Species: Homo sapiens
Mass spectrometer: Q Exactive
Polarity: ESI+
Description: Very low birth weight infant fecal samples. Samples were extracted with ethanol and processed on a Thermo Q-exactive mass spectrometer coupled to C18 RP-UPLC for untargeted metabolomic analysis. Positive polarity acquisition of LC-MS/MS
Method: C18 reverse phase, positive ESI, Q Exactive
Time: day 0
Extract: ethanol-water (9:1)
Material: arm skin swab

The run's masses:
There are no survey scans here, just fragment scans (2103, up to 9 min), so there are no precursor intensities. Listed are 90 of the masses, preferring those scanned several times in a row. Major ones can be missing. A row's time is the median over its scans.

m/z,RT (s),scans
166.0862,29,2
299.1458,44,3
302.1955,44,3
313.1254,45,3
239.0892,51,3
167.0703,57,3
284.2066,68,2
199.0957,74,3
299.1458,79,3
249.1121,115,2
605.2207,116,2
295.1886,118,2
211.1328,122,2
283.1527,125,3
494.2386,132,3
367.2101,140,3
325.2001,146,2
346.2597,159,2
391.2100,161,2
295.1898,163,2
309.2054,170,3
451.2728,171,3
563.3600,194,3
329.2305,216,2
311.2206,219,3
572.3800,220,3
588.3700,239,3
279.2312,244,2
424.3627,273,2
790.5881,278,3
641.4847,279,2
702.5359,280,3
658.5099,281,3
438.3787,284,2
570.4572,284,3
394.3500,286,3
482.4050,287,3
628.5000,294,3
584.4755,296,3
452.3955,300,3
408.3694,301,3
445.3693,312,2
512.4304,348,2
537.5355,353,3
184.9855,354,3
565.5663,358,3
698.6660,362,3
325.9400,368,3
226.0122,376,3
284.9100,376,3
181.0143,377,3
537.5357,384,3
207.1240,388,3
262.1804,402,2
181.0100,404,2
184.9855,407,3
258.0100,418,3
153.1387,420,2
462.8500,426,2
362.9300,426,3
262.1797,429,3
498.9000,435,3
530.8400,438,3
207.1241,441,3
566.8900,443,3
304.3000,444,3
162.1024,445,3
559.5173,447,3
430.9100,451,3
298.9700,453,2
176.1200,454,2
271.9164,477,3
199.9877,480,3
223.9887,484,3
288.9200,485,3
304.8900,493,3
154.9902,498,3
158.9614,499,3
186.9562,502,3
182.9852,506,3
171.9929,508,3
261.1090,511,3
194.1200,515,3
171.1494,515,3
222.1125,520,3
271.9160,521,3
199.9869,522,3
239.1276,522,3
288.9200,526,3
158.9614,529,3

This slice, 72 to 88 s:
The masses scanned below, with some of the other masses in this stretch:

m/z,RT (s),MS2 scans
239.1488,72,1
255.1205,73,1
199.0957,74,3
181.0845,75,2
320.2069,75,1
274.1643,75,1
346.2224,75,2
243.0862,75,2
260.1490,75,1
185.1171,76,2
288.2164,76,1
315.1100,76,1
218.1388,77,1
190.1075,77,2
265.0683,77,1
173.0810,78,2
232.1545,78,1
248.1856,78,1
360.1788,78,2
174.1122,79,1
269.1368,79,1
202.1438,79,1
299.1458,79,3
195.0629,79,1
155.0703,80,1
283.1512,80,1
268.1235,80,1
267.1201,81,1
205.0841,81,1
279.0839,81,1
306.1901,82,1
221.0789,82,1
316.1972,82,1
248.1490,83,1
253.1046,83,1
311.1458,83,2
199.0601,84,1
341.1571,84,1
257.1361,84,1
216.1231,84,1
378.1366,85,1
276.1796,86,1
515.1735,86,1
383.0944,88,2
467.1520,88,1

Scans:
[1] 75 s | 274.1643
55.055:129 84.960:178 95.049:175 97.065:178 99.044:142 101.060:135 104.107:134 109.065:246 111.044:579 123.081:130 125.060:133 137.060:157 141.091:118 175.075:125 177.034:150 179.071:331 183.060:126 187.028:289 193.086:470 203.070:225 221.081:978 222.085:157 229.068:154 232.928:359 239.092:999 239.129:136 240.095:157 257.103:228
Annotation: Tentative composition C13H24NO5+. This scan alone may not settle the call. Some main peaks are unassigned, so the spectrum may be mixed.

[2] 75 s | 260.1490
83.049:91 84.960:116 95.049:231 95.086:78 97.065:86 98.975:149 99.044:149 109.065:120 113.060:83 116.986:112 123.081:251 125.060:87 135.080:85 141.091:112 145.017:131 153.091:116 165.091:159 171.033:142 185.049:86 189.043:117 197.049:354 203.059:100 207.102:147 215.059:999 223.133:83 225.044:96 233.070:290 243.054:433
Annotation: Tentative composition C12H22NO5+. This scan alone may not settle the call. Some main peaks are unassigned, so the spectrum may be mixed.

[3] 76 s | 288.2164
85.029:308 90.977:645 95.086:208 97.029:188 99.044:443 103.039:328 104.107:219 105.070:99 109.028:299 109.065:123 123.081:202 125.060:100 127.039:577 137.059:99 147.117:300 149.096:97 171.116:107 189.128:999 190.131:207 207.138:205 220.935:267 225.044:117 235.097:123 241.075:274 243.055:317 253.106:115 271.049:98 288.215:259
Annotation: Tentative composition C15H30NO4+. This scan alone may not settle the call. Confidence 0.66.
Peak assignments:
  288.215 C15H30NO4+ precursor
  207.138 C13H19O2+
  189.128 C13H17O+
  171.116 C13H15+
  149.096 C10H13O+
  147.117 C11H15+
  137.059 C8H9O2+
  127.039 C6H7O3+
  125.060 C7H9O2+
  109.065 C7H9O+
  109.028 C6H5O2+
  105.070 C8H9+
  104.107 C5H14NO+
  103.039 C4H7O3+
  99.044 C5H7O2+
  97.029 C5H5O2+
  95.086 C7H11+
  85.029 C4H5O2+

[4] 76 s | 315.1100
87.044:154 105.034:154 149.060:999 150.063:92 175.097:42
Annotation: By mass alone: 87.044 C4H7O2+. Candidate ion formulas, none certain: C15H15N4O4+ 0.14. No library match.

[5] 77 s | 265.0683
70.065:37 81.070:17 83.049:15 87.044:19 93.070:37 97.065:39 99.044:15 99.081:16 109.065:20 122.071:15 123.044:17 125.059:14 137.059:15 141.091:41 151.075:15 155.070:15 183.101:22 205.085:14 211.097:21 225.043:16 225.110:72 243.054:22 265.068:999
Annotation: By mass alone: 93.070 C7H9+, 87.044 C4H7O2+, 81.070 C6H9+, 70.065 C4H8N+. Possible markers: 70.065 (proline immonium). Formula: undetermined. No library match.

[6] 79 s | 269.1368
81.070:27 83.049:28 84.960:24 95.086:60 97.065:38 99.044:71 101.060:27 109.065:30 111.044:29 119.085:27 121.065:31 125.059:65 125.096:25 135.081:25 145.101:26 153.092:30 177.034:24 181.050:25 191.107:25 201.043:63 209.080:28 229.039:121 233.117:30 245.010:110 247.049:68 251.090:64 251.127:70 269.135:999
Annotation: Precursor loses H2O to 251.127, 2 H2O to 233.117. By mass alone: 145.101 C11H13+, 119.085 C9H11+, 95.086 C7H11+, 81.070 C6H9+. Formula: undetermined. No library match.

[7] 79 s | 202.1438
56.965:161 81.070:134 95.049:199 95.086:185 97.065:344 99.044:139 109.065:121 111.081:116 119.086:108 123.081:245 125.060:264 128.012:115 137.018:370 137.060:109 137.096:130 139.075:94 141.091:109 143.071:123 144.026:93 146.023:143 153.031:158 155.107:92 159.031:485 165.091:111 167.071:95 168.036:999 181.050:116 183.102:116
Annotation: C10H20NO3+; most likely C10H16O3 as [M+NH4]+. No structure assigned. Some main peaks are unassigned, so the spectrum may be mixed.

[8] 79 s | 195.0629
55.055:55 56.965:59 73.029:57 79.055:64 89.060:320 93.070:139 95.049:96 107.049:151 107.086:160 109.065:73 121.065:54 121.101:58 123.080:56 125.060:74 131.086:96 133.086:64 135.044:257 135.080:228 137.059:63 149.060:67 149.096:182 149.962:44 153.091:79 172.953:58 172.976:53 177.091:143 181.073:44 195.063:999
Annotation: Tentative composition C8H12NaO4+. This scan alone may not settle the call. Confidence 0.77.
Peak assignments:
  195.063 C8H12NaO4+ precursor
  137.059 C8H9O2+
  135.044 C8H7O2+
  125.060 C7H9O2+
  121.065 C8H9O+
  109.065 C7H9O+
  107.049 C7H7O+
  95.049 C6H7O+
  93.070 C7H9+
  89.060 C4H9O2+
  79.055 C6H7+
  73.029 C3H5O2+
  55.055 C4H7+

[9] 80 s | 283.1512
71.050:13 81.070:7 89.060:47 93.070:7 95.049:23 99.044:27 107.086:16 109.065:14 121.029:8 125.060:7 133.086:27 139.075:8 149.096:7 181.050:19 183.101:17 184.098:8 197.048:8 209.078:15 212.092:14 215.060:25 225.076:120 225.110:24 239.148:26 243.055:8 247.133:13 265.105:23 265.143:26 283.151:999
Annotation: Tentative composition C13H24NaO5+. This scan alone may not settle the call.

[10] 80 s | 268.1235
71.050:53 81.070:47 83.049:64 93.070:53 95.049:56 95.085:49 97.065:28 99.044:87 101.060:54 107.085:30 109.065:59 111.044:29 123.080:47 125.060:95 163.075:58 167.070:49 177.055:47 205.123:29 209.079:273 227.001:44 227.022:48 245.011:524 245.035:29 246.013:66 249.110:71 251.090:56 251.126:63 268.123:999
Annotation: Formula: undetermined. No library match.

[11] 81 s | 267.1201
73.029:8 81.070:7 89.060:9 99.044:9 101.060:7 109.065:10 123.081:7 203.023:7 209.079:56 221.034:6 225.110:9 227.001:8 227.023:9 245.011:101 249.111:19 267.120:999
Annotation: Composition C12H20NaO5+; not identified further. This scan alone may not settle the call.

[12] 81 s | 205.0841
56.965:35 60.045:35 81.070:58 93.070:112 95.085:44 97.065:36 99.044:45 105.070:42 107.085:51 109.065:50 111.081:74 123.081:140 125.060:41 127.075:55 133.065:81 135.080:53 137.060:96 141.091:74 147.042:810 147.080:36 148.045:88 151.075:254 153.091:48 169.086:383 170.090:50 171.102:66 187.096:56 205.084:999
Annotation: C10H14NaO3+; most likely C10H14O3 as [M+Na]+. No structure assigned. This scan alone may not settle the call. Confidence 0.70.
Peak assignments:
  205.084 C10H14NaO3+ precursor
  169.086 C9H13O3+
  153.091 C9H13O2+
  151.075 C9H11O2+
  147.080 C10H11O+
  147.042 C7H8NaO2+
  141.091 C8H13O2+
  137.060 C8H9O2+
  135.080 C9H11O+
  133.065 C9H9O+
  127.075 C7H11O2+
  125.060 C7H9O2+
  111.081 C7H11O+
  109.065 C7H9O+
  107.085 C8H11+
  105.070 C8H9+
  99.044 C5H7O2+
  97.065 C6H9O+
  95.085 C7H11+
  93.070 C7H9+
  81.070 C6H9+

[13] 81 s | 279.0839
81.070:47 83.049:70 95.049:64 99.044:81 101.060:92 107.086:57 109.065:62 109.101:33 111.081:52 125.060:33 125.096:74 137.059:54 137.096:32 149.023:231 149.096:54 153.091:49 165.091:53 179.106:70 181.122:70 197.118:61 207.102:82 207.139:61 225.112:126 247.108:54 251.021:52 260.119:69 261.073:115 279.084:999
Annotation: Tentative composition C12H16NaO6+. Confidence 0.61.
Peak assignments:
  279.084 C12H16NaO6+ precursor
  261.073 C12H14NaO5+
  165.091 C10H13O2+
  153.091 C9H13O2+
  149.096 C10H13O+
  149.023 C8H5O3+
  137.096 C9H13O+
  137.059 C8H9O2+
  125.060 C7H9O2+
  111.081 C7H11O+
  109.101 C8H13+
  109.065 C7H9O+
  107.086 C8H11+
  101.060 C5H9O2+
  99.044 C5H7O2+
  95.049 C6H7O+
  83.049 C5H7O+
  81.070 C6H9+

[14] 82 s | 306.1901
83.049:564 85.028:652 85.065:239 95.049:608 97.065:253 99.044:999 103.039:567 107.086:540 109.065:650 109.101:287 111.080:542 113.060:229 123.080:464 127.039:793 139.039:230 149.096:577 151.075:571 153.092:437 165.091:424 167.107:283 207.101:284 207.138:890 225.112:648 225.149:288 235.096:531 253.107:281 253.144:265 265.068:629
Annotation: C14H28NO6+; most likely C14H24O6 as [M+NH4]+. No structure assigned. This scan alone may not settle the call. Confidence 0.77.
Peak assignments:
  253.144 C14H21O4+
  225.149 C13H21O3+
  225.112 C12H17O4+
  207.138 C13H19O2+
  207.101 C12H15O3+
  167.107 C10H15O2+
  165.091 C10H13O2+
  153.092 C9H13O2+
  151.075 C9H11O2+
  149.096 C10H13O+
  139.039 C7H7O3+
  127.039 C6H7O3+
  113.060 C6H9O2+
  111.080 C7H11O+
  109.101 C8H13+
  109.065 C7H9O+
  107.086 C8H11+
  103.039 C4H7O3+
  99.044 C5H7O2+
  97.065 C6H9O+
  95.049 C6H7O+
  85.065 C5H9O+
  85.028 C4H5O2+
  83.049 C5H7O+

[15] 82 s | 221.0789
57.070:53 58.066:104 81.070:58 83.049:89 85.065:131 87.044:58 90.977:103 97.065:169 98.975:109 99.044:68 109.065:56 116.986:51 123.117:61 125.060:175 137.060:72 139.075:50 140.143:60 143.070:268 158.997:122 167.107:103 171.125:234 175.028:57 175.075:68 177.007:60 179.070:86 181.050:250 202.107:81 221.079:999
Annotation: C10H14NaO4+; most likely C10H14O4 as [M+Na]+. No structure assigned. This scan alone may not settle the call. Confidence 0.70.
Peak assignments:
  221.079 C10H14NaO4+ precursor
  179.070 C10H11O3+
  143.070 C7H11O3+
  139.075 C8H11O2+
  137.060 C8H9O2+
  125.060 C7H9O2+
  109.065 C7H9O+
  99.044 C5H7O2+
  97.065 C6H9O+
  87.044 C4H7O2+
  85.065 C5H9O+
  83.049 C5H7O+
  81.070 C6H9+
  57.070 C4H9+
Candidates for C10H14O4 [M+Na]+, with the chance of each:
  Guaifenesin, COc1ccccc1OCC(O)CO, p=0.14
  none of these, p=0.86

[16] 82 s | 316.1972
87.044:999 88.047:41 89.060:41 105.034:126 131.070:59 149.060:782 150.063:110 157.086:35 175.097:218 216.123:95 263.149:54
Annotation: By mass alone: 87.044 C4H7O2+. Formula: undetermined. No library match.

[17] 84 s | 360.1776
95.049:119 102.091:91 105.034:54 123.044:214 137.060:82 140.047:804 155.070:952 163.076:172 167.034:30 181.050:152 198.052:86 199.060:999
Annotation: Tentative composition C20H26NO5+. Confidence 0.81.
Peak assignments:
  199.060 C9H11O5+
  181.050 C9H9O4+
  163.076 C10H11O2+
  155.070 C8H11O3+
  140.047 C7H8O3+•
  137.060 C8H9O2+
  123.044 C7H7O2+
  105.034 C7H5O+
  95.049 C6H7O+
Candidates for C20H22O5 [M+NH4]+, with the chance of each:
  Di(propylene glycol) dibenzoate, CC(COCC(C)OC(=O)c1ccccc1)OC(=O)c1ccccc1, p=0.30
  2-(2-benzoyloxypropoxy)propyl benzoate, CC(COC(=O)c1ccccc1)OCC(C)OC(=O)c1ccccc1, p=0.10
  3-(3-benzoyloxypropoxy)propyl benzoate, O=C(OCCCOCCCOC(=O)c1ccccc1)c1ccccc1, p=0.09
  2-(1-benzoyloxypropan-2-yloxy)propyl benzoate, CC(COC(=O)c1ccccc1)OC(C)COC(=O)c1ccccc1, p=0.04
  none of these, p=0.47

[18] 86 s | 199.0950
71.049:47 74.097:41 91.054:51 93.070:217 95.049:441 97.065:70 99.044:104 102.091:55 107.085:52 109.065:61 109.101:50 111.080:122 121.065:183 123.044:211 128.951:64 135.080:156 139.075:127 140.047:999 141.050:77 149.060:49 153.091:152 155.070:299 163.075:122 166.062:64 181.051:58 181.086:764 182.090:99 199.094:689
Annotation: Candidate ion formulas, none certain: C10H15O4+ 0.88. The first would be C10H14O4 as [M+H]+. Under C10H15O4+: assigned product ions: 181.086 C10H13O3+, 163.075 C10H11O2+, 155.070 C8H11O3+, 153.091 C9H13O2+, 149.060 C9H9O2+, 139.075 C8H11O2+, 135.080 C9H11O+, 123.044 C7H7O2+, 121.065 C8H9O+, 111.080 C7H11O+, 109.101 C8H13+, 109.065 C7H9O+, 107.085 C8H11+, 99.044 C5H7O2+, 97.065 C6H9O+, 95.049 C6H7O+, 93.070 C7H9+, 91.054 C7H7+, 71.049 C4H7O+. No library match. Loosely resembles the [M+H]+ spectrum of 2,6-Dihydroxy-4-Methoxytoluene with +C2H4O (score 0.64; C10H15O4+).

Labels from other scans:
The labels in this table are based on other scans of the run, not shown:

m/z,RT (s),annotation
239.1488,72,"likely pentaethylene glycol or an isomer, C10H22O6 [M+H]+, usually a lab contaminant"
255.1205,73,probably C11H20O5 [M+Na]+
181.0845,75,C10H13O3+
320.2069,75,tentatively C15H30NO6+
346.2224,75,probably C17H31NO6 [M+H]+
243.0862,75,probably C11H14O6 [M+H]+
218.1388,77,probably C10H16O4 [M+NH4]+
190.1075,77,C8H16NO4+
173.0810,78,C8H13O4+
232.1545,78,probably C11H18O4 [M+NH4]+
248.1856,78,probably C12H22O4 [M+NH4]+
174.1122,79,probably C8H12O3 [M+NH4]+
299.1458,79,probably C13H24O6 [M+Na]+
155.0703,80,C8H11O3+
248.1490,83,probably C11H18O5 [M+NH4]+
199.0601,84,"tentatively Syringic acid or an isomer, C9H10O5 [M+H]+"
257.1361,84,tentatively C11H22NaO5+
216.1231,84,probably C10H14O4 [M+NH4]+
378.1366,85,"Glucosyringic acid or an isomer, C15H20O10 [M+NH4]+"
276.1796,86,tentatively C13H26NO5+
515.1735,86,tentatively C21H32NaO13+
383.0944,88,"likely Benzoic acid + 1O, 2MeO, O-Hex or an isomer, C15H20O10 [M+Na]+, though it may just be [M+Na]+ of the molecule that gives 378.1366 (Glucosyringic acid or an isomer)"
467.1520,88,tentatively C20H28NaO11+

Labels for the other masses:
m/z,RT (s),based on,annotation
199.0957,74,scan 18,unknown
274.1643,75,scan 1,tentatively C13H24NO5+ (the spectrum may be mixed)
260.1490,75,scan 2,tentatively C12H22NO5+ (the spectrum may be mixed)
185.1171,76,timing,probably [M+H]+ of the molecule that gives 202.1438 (C10H16O3)
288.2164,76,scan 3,tentatively C15H30NO4+
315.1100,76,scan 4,unknown
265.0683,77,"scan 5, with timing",probably [M+Na]+ of the molecule that gives 243.0862 (C11H14O6)
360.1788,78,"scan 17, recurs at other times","tentatively C20H26NO5+ (perhaps background, or a peak's tail)"
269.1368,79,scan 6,unknown
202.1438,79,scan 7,probably C10H16O3 [M+NH4]+ (the spectrum may be mixed)
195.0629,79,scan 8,tentatively C8H12NaO4+
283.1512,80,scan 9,tentatively C13H24NaO5+
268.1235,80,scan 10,unknown
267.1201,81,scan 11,probably C12H20NaO5+
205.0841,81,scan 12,probably C10H14O3 [M+Na]+
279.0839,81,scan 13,tentatively C12H16NaO6+
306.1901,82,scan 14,probably C14H24O6 [M+NH4]+
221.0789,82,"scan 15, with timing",probably [M+Na]+ of the molecule that gives 216.1231 (C10H14O4)
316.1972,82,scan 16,unknown
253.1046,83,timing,probably [M+Na]+ of the molecule that gives 248.1490 (C11H18O5)
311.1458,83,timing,probably [M+Na]+ of the molecule that gives 306.1901 (C14H24O6)
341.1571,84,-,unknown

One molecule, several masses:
- At 75 s, 2 masses probably come from one molecule, C11H14O6: 243.0862 [M+H]+ and 265.0683 [M+Na]+.
- At 79 s, 2 masses probably come from one molecule, C10H16O3: 202.1438 [M+NH4]+ and 185.1171 [M+H]+.
- At 82 s, 2 masses probably come from one molecule, C14H24O6: 306.1901 [M+NH4]+ and 311.1458 [M+Na]+.
- At 83 s, 2 masses probably come from one molecule, C11H18O5: 248.1490 [M+NH4]+ and 253.1046 [M+Na]+.
- At 84 s, 2 masses probably come from one molecule, C10H14O4: 216.1231 [M+NH4]+ and 221.0789 [M+Na]+.